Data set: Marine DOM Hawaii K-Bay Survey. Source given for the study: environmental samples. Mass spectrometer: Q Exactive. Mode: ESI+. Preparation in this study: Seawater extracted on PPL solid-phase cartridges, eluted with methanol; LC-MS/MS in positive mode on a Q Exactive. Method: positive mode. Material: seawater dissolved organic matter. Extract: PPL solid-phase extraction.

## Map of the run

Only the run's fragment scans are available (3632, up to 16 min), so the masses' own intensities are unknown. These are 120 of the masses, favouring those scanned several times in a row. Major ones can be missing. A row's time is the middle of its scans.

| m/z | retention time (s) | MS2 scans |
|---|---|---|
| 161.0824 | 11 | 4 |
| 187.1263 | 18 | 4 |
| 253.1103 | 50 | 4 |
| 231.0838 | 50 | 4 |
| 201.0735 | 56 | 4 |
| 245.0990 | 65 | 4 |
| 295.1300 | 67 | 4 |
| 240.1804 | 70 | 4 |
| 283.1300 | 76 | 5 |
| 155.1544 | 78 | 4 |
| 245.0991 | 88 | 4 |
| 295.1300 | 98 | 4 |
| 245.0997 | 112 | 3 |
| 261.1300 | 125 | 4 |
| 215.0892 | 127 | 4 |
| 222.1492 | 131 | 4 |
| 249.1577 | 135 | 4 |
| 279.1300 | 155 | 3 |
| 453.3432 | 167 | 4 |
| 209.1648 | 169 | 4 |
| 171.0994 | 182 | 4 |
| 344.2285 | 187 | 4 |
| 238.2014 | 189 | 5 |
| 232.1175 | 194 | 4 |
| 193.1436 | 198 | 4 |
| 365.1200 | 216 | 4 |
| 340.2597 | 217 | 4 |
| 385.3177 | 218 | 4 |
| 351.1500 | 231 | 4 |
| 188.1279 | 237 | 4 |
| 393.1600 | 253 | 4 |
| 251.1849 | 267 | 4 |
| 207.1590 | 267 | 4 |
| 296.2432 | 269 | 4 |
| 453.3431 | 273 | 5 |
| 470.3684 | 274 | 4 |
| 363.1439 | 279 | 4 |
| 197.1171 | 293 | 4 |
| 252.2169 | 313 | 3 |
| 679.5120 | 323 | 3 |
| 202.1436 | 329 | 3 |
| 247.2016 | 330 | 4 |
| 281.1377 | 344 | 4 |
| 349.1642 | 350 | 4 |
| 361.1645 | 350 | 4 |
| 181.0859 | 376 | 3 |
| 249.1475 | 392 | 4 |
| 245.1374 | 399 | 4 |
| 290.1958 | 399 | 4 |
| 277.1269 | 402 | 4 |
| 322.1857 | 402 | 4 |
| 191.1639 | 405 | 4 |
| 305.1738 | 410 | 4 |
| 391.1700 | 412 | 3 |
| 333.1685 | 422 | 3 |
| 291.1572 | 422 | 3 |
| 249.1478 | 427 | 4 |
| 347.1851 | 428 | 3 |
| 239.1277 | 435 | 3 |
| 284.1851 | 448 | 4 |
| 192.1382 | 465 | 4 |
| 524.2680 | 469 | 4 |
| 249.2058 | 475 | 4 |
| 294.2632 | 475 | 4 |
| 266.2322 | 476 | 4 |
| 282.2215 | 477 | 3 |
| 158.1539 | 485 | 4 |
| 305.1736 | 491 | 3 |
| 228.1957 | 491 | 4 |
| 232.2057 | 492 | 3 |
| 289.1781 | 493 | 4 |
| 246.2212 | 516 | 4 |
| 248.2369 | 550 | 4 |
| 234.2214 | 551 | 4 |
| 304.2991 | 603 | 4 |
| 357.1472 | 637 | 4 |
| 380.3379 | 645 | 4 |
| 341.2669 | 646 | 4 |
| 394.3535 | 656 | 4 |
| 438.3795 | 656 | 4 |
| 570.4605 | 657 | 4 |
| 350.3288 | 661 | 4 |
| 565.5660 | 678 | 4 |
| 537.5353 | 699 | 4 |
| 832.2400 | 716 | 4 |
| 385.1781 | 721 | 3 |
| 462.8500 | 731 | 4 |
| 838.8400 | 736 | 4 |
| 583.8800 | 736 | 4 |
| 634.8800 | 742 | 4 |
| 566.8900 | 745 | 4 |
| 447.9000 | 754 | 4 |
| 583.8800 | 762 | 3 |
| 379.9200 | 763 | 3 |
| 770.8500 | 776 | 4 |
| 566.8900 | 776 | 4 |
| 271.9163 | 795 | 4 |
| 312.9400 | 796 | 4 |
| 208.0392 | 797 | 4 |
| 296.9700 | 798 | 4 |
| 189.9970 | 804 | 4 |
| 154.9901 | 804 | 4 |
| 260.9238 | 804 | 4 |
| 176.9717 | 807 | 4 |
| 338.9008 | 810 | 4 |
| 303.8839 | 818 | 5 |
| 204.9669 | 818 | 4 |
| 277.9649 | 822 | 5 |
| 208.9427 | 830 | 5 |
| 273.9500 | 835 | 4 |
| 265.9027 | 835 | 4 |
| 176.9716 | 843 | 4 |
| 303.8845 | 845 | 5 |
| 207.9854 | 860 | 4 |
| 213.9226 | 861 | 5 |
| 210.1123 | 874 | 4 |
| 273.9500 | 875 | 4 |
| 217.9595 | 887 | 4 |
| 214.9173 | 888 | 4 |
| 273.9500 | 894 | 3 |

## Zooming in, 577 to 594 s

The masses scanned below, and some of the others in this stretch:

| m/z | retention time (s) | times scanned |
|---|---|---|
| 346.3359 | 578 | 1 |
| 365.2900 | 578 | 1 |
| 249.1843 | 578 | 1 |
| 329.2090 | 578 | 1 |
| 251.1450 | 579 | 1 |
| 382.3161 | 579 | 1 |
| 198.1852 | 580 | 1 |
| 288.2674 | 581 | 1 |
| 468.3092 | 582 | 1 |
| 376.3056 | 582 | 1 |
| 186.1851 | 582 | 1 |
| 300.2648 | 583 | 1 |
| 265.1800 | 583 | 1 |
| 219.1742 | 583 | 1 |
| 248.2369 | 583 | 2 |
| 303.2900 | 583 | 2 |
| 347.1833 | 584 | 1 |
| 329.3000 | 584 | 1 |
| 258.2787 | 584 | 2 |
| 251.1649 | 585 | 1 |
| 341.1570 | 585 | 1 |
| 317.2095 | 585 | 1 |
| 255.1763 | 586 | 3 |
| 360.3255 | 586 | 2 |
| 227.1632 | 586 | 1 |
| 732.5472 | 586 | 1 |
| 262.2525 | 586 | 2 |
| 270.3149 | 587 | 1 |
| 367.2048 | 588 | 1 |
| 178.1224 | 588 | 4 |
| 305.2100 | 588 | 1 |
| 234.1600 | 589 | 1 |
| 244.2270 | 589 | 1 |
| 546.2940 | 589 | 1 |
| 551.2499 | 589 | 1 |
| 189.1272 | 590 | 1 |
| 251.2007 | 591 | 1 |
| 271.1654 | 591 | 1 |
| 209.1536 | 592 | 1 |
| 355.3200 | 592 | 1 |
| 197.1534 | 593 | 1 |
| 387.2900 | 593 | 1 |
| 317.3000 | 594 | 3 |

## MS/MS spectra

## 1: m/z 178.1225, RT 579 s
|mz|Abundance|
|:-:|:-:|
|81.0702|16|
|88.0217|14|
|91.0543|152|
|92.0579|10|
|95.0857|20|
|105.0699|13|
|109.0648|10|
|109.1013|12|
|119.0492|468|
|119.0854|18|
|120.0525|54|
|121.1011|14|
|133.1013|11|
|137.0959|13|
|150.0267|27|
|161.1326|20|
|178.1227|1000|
Composition C11H16NO+; not identified further. Confidence 1.00.
Annotated peaks: 91.0543 = C7H7+ (loss of C4H9NO) | 95.0857 = C7H11+ (loss of C4H5NO) | 119.0492 = C8H7O+ (loss of C3H9N) | 178.1227 = C11H16NO+ precursor

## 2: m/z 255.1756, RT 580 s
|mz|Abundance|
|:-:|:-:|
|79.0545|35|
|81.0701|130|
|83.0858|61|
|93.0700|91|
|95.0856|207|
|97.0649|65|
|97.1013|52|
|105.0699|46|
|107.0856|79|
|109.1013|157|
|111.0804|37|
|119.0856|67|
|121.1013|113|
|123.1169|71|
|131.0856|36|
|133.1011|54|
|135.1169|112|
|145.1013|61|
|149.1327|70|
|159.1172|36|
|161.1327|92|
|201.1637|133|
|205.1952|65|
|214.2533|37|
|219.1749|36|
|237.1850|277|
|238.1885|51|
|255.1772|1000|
Best ion formula, uncertain: C15H27OS+. A better scan would help confirm this. Confidence 0.64.
Annotated peaks: 79.0545 = C6H7+ (loss of C9H20OS) | 81.0701 = C6H9+ (loss of C9H18OS) | 83.0858 = C6H11+ (loss of C9H16OS) | 93.0700 = C7H9+ (loss of C8H18OS) | 95.0856 = C7H11+ (loss of C8H16OS) | 97.0649 = C6H9O+ (loss of C9H18S) | 97.1013 = C7H13+ (loss of C8H14OS) | 105.0699 = C8H9+ | 107.0856 = C8H11+ (loss of C7H16OS) | 109.1013 = C8H13+ (loss of C7H14OS) | 111.0804 = C7H11O+ (loss of C8H16S) | 119.0856 = C9H11+ | 121.1013 = C9H13+ (loss of C6H14OS) | 123.1169 = C9H15+ (loss of C6H12OS) | 131.0856 = C10H11+ | 133.1011 = C10H13+ | 135.1169 = C10H15+ (loss of C5H12OS) | 149.1327 = C11H17+ (loss of C4H10OS) | 159.1172 = C12H15+ | 161.1327 = C12H17+ | 201.1637 = C15H21+ | 205.1952 = C15H25+ (loss of H2OS) | 219.1749 = C15H23O+ | 255.1772 = C15H27OS+ precursor

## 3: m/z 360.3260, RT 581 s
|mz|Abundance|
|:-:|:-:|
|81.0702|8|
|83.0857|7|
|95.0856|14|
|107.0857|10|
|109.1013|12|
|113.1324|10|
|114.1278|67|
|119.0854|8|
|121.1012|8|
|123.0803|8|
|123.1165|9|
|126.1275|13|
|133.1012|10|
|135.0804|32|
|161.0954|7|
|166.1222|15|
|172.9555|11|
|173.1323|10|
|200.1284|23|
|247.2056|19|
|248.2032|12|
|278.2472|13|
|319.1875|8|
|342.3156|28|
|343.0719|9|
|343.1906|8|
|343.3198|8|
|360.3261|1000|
C24H42NO+; most likely C24H41NO as [M+H]+. No structure assigned. Confidence 0.82. Likely class: Benzene and substituted derivatives.
Annotated peaks: 81.0702 = C6H9+ | 83.0857 = C6H11+ | 95.0856 = C7H11+ | 107.0857 = C8H11+ | 109.1013 = C8H13+ | 113.1324 = C8H17+ | 114.1278 = C7H16N+ | 119.0854 = C9H11+ | 121.1012 = C9H13+ | 123.0803 = C8H11O+ | 123.1165 = C9H15+ | 126.1275 = C8H16N+ | 133.1012 = C10H13+ | 135.0804 = C9H11O+ | 161.0954 = C11H13O+ (loss of C13H29N) | 166.1222 = C10H16NO+ (loss of C14H26) | 173.1323 = C13H17+ (loss of C11H25NO) | 247.2056 = C17H27O+ (loss of C7H15N) | 278.2472 = C18H32NO+ (loss of C6H10) | 342.3156 = C24H40N+ (loss of H2O) | 360.3261 = C24H42NO+ precursor

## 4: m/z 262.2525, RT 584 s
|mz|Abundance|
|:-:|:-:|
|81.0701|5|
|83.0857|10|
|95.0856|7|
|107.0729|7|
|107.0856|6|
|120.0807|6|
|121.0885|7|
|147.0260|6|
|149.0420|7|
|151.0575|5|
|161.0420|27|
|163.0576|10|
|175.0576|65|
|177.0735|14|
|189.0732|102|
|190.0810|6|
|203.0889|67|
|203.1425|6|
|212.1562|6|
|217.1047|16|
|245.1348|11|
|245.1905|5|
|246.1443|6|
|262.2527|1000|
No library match. Formula: undetermined. Low-mass fragments fit 120.0807 C8H10N+, 107.0856 C8H11+, 95.0856 C7H11+, 83.0857 C6H11+.

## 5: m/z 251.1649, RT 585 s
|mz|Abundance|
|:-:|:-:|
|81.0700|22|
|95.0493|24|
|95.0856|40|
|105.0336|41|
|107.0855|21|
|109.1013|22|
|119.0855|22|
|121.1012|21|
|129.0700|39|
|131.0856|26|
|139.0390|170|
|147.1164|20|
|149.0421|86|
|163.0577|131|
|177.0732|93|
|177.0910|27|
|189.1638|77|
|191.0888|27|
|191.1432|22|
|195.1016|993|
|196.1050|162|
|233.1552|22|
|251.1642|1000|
[M+H]+ of C15H22O3; best candidate, uncertain: 3,5-Di-Tert-Butyl-4-Hydroxybenzoic Acid, CC(C)(C)c1cc(C(=O)O)cc(C(C)(C)C)c1O. Confidence 0.52. Likely class: Benzene and substituted derivatives.
Annotated peaks: 95.0856 = C7H11+ (loss of C8H12O3) | 105.0336 = C7H5O+ (loss of C8H18O2) | 139.0390 = C7H7O3+ (loss of C8H16) | 189.1638 = C14H21+ (loss of CH2O3) | 195.1016 = C11H15O3+ (loss of C4H8) | 251.1642 = C15H23O3+ precursor
Structure candidates for C15H22O3 [M+H]+, most likely first: 3,5-Di-Tert-Butyl-4-Hydroxybenzoic Acid, CC(C)(C)c1cc(C(=O)O)cc(C(C)(C)C)c1O: 0.52 | other: 0.48

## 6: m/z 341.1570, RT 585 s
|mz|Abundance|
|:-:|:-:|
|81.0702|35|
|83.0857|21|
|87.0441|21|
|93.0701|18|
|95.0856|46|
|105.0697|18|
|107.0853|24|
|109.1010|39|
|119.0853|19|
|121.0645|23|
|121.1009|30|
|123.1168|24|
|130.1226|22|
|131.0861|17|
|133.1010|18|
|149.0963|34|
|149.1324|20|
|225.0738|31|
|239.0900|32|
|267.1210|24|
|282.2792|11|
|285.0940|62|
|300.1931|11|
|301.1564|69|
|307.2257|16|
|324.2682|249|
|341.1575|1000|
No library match. Formula: undetermined. Losses from the precursor: C4H8 to 285.0940. Low-mass fragments fit 149.1324 C11H17+, 133.1010 C10H13+, 131.0861 C10H11+, 123.1168 C9H15+, 121.1009 C9H13+, 119.0853 C9H11+, 109.1010 C8H13+, 107.0853 C8H11+, 105.0697 C8H9+, 95.0856 C7H11+, 93.0701 C7H9+, 87.0441 C4H7O2+, 83.0857 C6H11+, 81.0702 C6H9+.

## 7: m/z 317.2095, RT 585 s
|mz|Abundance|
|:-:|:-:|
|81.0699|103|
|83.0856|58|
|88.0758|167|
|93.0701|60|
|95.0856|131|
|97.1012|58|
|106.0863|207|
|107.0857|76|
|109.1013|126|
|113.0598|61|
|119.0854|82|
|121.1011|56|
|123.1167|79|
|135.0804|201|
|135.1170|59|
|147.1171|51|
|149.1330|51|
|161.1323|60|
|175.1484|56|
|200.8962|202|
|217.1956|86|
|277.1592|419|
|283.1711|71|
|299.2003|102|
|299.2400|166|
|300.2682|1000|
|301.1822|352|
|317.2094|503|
Best ion formula, uncertain: C20H29O3+. A better scan would help confirm this.

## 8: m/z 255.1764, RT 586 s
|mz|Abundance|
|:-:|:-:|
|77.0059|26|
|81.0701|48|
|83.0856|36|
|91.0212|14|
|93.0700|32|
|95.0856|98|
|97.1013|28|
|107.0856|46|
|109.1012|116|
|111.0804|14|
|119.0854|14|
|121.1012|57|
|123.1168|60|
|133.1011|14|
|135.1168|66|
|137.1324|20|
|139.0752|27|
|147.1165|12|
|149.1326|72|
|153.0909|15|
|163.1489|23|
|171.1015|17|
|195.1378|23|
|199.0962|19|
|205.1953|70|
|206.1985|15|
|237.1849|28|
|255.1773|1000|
Best ion formula, uncertain: C15H27OS+. Confidence 0.76.
Annotated peaks: 77.0059 = C2H5OS+ (loss of C13H22) | 81.0701 = C6H9+ (loss of C9H18OS) | 83.0856 = C6H11+ (loss of C9H16OS) | 91.0212 = C3H7OS+ (loss of C12H20) | 93.0700 = C7H9+ (loss of C8H18OS) | 95.0856 = C7H11+ (loss of C8H16OS) | 97.1013 = C7H13+ (loss of C8H14OS) | 107.0856 = C8H11+ (loss of C7H16OS) | 109.1012 = C8H13+ (loss of C7H14OS) | 111.0804 = C7H11O+ (loss of C8H16S) | 119.0854 = C9H11+ | 121.1012 = C9H13+ (loss of C6H14OS) | 123.1168 = C9H15+ (loss of C6H12OS) | 133.1011 = C10H13+ | 135.1168 = C10H15+ (loss of C5H12OS) | 137.1324 = C10H17+ (loss of C5H10OS) | 147.1165 = C11H15+ | 149.1326 = C11H17+ (loss of C4H10OS) | 163.1489 = C12H19+ (loss of C3H8OS) | 205.1953 = C15H25+ (loss of H2OS) | 255.1773 = C15H27OS+ precursor

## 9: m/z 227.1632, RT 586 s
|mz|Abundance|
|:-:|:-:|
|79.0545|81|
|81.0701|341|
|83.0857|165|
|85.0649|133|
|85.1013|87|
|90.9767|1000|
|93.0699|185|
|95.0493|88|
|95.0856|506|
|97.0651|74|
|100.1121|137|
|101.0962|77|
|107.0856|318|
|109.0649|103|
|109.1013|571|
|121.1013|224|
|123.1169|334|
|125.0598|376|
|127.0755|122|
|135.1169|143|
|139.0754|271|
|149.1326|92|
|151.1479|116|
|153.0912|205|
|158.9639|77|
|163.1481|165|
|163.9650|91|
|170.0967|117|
Best ion formula, uncertain: C13H23O3+. Confidence 0.85.
Annotated peaks: 79.0545 = C6H7+ (loss of C7H16O3) | 81.0701 = C6H9+ (loss of C7H14O3) | 83.0857 = C6H11+ (loss of C7H12O3) | 85.0649 = C5H9O+ (loss of C8H14O2) | 85.1013 = C6H13+ (loss of C7H10O3) | 93.0699 = C7H9+ (loss of C6H14O3) | 95.0493 = C6H7O+ (loss of C7H16O2) | 95.0856 = C7H11+ (loss of C6H12O3) | 97.0651 = C6H9O+ (loss of C7H14O2) | 101.0962 = C6H13O+ (loss of C7H10O2) | 107.0856 = C8H11+ (loss of C5H12O3) | 109.0649 = C7H9O+ (loss of C6H14O2) | 109.1013 = C8H13+ (loss of C5H10O3) | 121.1013 = C9H13+ (loss of C4H10O3) | 123.1169 = C9H15+ (loss of C4H8O3) | 125.0598 = C7H9O2+ (loss of C6H14O) | 127.0755 = C7H11O2+ (loss of C6H12O) | 135.1169 = C10H15+ (loss of C3H8O3) | 139.0754 = C8H11O2+ (loss of C5H12O) | 149.1326 = C11H17+ (loss of C2H6O3) | 151.1479 = C11H19+ (loss of C2H4O3) | 153.0912 = C9H13O2+ (loss of C4H10O) | 163.1481 = C12H19+ (loss of CH2O2 + H2O)

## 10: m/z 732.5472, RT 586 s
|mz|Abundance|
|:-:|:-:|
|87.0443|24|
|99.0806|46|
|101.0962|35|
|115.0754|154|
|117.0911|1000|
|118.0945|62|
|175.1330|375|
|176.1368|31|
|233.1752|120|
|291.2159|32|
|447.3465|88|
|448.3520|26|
[M+NH4]+ of C36H74O13; best candidate, uncertain: PPG (12), CC(O)COC(C)COC(C)COC(C)COC(C)COC(C)COC(C)COC(C)COC(C)COC(C)COC(C)COC(C)CO. Confidence 0.68. Likely class: Organooxygen compounds.
Annotated peaks: 99.0806 = C6H11O+ | 115.0754 = C6H11O2+ | 117.0911 = C6H13O2+ | 175.1330 = C9H19O3+ | 233.1752 = C12H25O4+
Structure candidates for C36H74O13 [M+NH4]+, most likely first: PPG (12), CC(O)COC(C)COC(C)COC(C)COC(C)COC(C)COC(C)COC(C)COC(C)COC(C)COC(C)COC(C)CO: 0.68 | OCCCOCCCOCCCOCCCOCCCOCCCOCCCOCCCOCCCOCCCOCCCOCCCO: 0.05 | other: 0.27

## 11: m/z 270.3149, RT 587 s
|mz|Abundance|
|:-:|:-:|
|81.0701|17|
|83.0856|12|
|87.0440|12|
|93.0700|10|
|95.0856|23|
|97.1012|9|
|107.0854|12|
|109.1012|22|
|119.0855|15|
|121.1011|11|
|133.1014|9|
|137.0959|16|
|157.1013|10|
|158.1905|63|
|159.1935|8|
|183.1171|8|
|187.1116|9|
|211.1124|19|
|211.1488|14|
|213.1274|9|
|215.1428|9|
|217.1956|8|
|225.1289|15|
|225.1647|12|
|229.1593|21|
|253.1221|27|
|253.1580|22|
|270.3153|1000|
Best ion formula, uncertain: C18H40N+.

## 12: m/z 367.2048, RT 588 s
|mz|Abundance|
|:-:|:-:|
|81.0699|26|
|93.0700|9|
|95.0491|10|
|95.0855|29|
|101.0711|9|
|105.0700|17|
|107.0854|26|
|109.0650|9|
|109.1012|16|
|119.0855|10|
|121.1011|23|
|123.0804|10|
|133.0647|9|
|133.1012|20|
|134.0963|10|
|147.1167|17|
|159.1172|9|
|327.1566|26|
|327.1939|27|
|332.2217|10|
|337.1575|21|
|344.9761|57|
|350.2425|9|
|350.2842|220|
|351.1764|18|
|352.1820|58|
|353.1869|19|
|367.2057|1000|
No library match. Formula: undetermined. Low-mass fragments fit 147.1167 C11H15+, 133.1012 C10H13+, 121.1011 C9H13+, 109.1012 C8H13+, 107.0854 C8H11+, 105.0700 C8H9+, 95.0855 C7H11+, 81.0699 C6H9+.

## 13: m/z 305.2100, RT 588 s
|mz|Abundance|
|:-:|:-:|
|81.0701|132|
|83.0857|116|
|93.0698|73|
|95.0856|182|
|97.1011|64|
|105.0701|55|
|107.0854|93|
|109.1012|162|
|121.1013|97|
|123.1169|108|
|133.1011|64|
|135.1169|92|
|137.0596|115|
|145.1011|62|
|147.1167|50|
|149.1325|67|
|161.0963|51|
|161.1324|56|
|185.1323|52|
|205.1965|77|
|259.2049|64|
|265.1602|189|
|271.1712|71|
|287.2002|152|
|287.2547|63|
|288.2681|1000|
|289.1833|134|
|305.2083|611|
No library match. Formula: undetermined. Losses from the precursor: H2O to 287.2002. Low-mass fragments fit 161.1324 C12H17+, 149.1325 C11H17+, 147.1167 C11H15+, 145.1011 C11H13+, 135.1169 C10H15+, 133.1011 C10H13+, 123.1169 C9H15+, 121.1013 C9H13+, 109.1012 C8H13+, 107.0854 C8H11+, 105.0701 C8H9+, 97.1011 C7H13+, 95.0856 C7H11+, 93.0698 C7H9+, 83.0857 C6H11+, 81.0701 C6H9+.

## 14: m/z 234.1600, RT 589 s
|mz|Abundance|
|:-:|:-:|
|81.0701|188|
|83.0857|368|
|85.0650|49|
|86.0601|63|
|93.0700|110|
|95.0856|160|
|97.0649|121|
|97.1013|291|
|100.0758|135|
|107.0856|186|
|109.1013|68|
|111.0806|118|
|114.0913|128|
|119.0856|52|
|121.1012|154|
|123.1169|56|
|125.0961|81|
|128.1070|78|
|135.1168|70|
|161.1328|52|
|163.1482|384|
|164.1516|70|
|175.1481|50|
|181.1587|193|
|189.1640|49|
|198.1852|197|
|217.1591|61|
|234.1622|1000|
Best ion formula, uncertain: C12H25ClNO+. Confidence 0.79.
Annotated peaks: 81.0701 = C6H9+ | 83.0857 = C6H11+ (loss of C6H14ClNO) | 85.0650 = C5H9O+ (loss of C7H16ClN) | 86.0601 = C4H8NO+ (loss of C8H17Cl) | 93.0700 = C7H9+ | 95.0856 = C7H11+ | 97.0649 = C6H9O+ | 97.1013 = C7H13+ (loss of C5H12ClNO) | 100.0758 = C5H10NO+ (loss of C7H15Cl) | 107.0856 = C8H11+ | 109.1013 = C8H13+ | 111.0806 = C7H11O+ | 114.0913 = C6H12NO+ (loss of C6H13Cl) | 121.1012 = C9H13+ | 123.1169 = C9H15+ | 125.0961 = C8H13O+ | 128.1070 = C7H14NO+ (loss of C5H11Cl) | 198.1852 = C12H24NO+ (loss of HCl) | 234.1622 = C12H25ClNO+ precursor

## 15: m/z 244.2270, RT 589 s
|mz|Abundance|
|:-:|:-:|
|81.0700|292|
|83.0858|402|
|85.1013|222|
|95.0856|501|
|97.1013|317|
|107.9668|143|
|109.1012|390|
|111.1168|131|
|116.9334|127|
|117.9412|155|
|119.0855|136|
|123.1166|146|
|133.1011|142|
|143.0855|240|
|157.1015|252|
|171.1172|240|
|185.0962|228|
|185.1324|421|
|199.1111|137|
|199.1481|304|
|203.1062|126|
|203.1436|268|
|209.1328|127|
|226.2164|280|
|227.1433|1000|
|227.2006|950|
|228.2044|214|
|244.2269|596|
Best ion formula, uncertain: C14H30NO2+.

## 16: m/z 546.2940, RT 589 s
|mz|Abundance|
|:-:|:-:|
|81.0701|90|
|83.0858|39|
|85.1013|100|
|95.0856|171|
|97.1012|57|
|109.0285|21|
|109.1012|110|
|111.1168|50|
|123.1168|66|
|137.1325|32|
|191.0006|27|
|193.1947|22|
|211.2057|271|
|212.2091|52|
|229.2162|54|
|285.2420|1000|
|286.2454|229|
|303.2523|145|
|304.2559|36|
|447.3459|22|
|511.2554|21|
Tentatively the lipid SQMG 14:0 (C23H44O11S, [M+NH4]+). Confidence 0.66.
Annotated peaks: 81.0701 = C6H9+ | 85.1013 = C6H13+ | 95.0856 = C7H11+ | 97.1012 = C7H13+ | 109.1012 = C8H13+ | 111.1168 = C8H15+ | 123.1168 = C9H15+ | 211.2057 = C14H27O+ | 229.2162 = C14H29O2+ | 285.2420 = C17H33O3+ | 303.2523 = C17H35O4+

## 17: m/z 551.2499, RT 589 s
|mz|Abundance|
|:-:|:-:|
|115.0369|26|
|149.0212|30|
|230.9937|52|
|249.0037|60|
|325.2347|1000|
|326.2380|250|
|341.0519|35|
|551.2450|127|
Elutes with scan 16, and together they fit one molecule, C23H44O11S, as [M+NH4]+ there and [M+Na]+ here. Probably SQMG 14:0, C23H44O11S, as [M+Na]+. Confidence 0.78.
Annotated peaks: 325.2347 = C17H34NaO4+ | 551.2450 = C23H44NaO11S+ precursor

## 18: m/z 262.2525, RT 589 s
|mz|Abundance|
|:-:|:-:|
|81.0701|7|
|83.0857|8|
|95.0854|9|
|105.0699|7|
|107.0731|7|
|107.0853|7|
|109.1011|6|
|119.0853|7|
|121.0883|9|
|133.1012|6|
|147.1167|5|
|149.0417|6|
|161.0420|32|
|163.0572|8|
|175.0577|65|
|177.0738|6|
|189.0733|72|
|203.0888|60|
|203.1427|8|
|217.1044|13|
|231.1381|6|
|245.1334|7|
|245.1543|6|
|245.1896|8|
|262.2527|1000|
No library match. Formula: undetermined. Low-mass fragments fit 147.1167 C11H15+, 133.1012 C10H13+, 119.0853 C9H11+, 109.1011 C8H13+, 107.0853 C8H11+, 105.0699 C8H9+, 95.0854 C7H11+, 83.0857 C6H11+, 81.0701 C6H9+.

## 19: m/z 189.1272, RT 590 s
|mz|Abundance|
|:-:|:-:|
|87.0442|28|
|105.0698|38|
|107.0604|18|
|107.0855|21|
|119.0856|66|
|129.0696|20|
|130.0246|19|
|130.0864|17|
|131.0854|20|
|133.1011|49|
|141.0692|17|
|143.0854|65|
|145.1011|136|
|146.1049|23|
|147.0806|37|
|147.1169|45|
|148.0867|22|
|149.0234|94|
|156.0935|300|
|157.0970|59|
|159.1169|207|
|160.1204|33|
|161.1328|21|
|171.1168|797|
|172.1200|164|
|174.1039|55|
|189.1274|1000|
Composition C13H17O+; not identified further. Confidence 1.00.
Annotated peaks: 105.0698 = C8H9+ (loss of C5H8O) | 119.0856 = C9H11+ (loss of C4H6O) | 133.1011 = C10H13+ (loss of C3H4O) | 143.0854 = C11H11+ (loss of C2H6O) | 145.1011 = C11H13+ (loss of C2H4O) | 147.0806 = C10H11O+ (loss of C3H6) | 147.1169 = C11H15+ (loss of C2H2O) | 156.0935 = C12H12+• | 159.1169 = C12H15+ (loss of CH2O) | 171.1168 = C13H15+ (loss of H2O) | 189.1274 = C13H17O+ precursor

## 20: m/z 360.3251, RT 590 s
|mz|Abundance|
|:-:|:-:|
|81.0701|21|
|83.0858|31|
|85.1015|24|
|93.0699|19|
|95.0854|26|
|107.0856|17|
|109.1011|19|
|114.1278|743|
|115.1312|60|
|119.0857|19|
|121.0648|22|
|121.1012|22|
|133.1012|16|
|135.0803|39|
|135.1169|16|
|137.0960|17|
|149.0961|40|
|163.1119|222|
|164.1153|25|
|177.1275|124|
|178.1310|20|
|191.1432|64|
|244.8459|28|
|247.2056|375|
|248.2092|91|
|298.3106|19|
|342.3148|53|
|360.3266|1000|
C24H42NO+; most likely C24H41NO as [M+H]+. No structure assigned. Confidence 0.70.
Annotated peaks: 83.0858 = C6H11+ | 114.1278 = C7H16N+ | 135.0803 = C9H11O+ | 149.0961 = C10H13O+ | 163.1119 = C11H15O+ (loss of C13H27N) | 177.1275 = C12H17O+ (loss of C12H25N) | 191.1432 = C13H19O+ (loss of C11H23N) | 247.2056 = C17H27O+ (loss of C7H15N) | 342.3148 = C24H40N+ (loss of H2O) | 360.3266 = C24H42NO+ precursor

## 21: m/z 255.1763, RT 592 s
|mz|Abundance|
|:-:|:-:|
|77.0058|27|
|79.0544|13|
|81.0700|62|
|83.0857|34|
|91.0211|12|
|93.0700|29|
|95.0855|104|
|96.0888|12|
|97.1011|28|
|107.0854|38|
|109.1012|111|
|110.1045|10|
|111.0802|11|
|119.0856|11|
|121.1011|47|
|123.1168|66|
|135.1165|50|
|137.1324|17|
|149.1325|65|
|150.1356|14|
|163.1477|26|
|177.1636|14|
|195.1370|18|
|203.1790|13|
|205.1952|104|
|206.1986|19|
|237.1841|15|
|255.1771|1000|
C15H25O3+; most likely C15H24O3 as [M+H]+. No structure assigned. The selected precursor is its M+2 isotope peak. Confidence 0.73.

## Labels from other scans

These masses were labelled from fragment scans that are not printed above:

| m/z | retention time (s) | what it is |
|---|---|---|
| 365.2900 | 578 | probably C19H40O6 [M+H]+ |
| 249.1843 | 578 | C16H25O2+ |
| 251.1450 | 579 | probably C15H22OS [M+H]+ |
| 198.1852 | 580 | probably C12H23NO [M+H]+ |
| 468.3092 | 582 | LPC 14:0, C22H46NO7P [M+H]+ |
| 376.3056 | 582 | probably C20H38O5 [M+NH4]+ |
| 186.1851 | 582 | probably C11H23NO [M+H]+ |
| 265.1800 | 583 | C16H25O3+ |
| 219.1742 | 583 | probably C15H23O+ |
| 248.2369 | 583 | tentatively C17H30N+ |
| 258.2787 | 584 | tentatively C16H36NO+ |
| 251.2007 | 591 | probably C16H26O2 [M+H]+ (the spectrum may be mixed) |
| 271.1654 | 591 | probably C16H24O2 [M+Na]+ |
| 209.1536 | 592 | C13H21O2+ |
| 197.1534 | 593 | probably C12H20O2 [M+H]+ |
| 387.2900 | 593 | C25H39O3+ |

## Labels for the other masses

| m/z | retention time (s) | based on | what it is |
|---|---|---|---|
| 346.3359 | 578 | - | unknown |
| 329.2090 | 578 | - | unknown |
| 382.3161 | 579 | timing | probably [M+NH4]+ of the molecule that gives 365.2900 (C19H40O6) |
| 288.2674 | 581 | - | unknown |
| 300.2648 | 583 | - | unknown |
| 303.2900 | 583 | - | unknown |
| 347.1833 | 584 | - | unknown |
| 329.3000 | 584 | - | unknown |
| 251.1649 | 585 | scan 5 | tentatively 3,5-Di-Tert-Butyl-4-Hydroxybenzoic Acid, C15H22O3 [M+H]+, usually a lab contaminant |
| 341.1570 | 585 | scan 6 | unknown |
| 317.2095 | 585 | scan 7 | tentatively C20H29O3+ |
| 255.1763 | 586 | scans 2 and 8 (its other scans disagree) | tentatively C15H27OS+ |
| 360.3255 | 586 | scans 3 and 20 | probably C24H41NO [M+H]+ |
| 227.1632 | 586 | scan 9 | tentatively C13H23O3+ |
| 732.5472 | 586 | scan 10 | tentatively PPG (12), C36H74O13 [M+NH4]+, usually a lab contaminant |
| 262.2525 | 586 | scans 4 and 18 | unknown |
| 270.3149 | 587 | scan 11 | tentatively C18H40N+ |
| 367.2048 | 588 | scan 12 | unknown |
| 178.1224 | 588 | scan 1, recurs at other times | C11H16NO+ (perhaps background, or a peak's tail) |
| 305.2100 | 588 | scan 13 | unknown |
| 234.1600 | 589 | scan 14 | tentatively C12H25ClNO+ |
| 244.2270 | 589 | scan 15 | tentatively C14H30NO2+ |
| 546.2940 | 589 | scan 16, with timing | probably [M+NH4]+ of the molecule that gives 551.2499 (likely SQMG 14:0) |
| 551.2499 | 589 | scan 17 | likely SQMG 14:0, C23H44O11S [M+Na]+ |
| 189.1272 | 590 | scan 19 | C13H17O+ |
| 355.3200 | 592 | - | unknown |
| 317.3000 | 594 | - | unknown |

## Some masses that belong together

- At 578 s, 2 masses probably come from one molecule, C19H40O6: 365.2900 [M+H]+ and 382.3161 [M+NH4]+.
- At 589 s, 2 masses probably come from one molecule, likely SQMG 14:0 (C23H44O11S): 551.2499 [M+Na]+ and 546.2940 [M+NH4]+.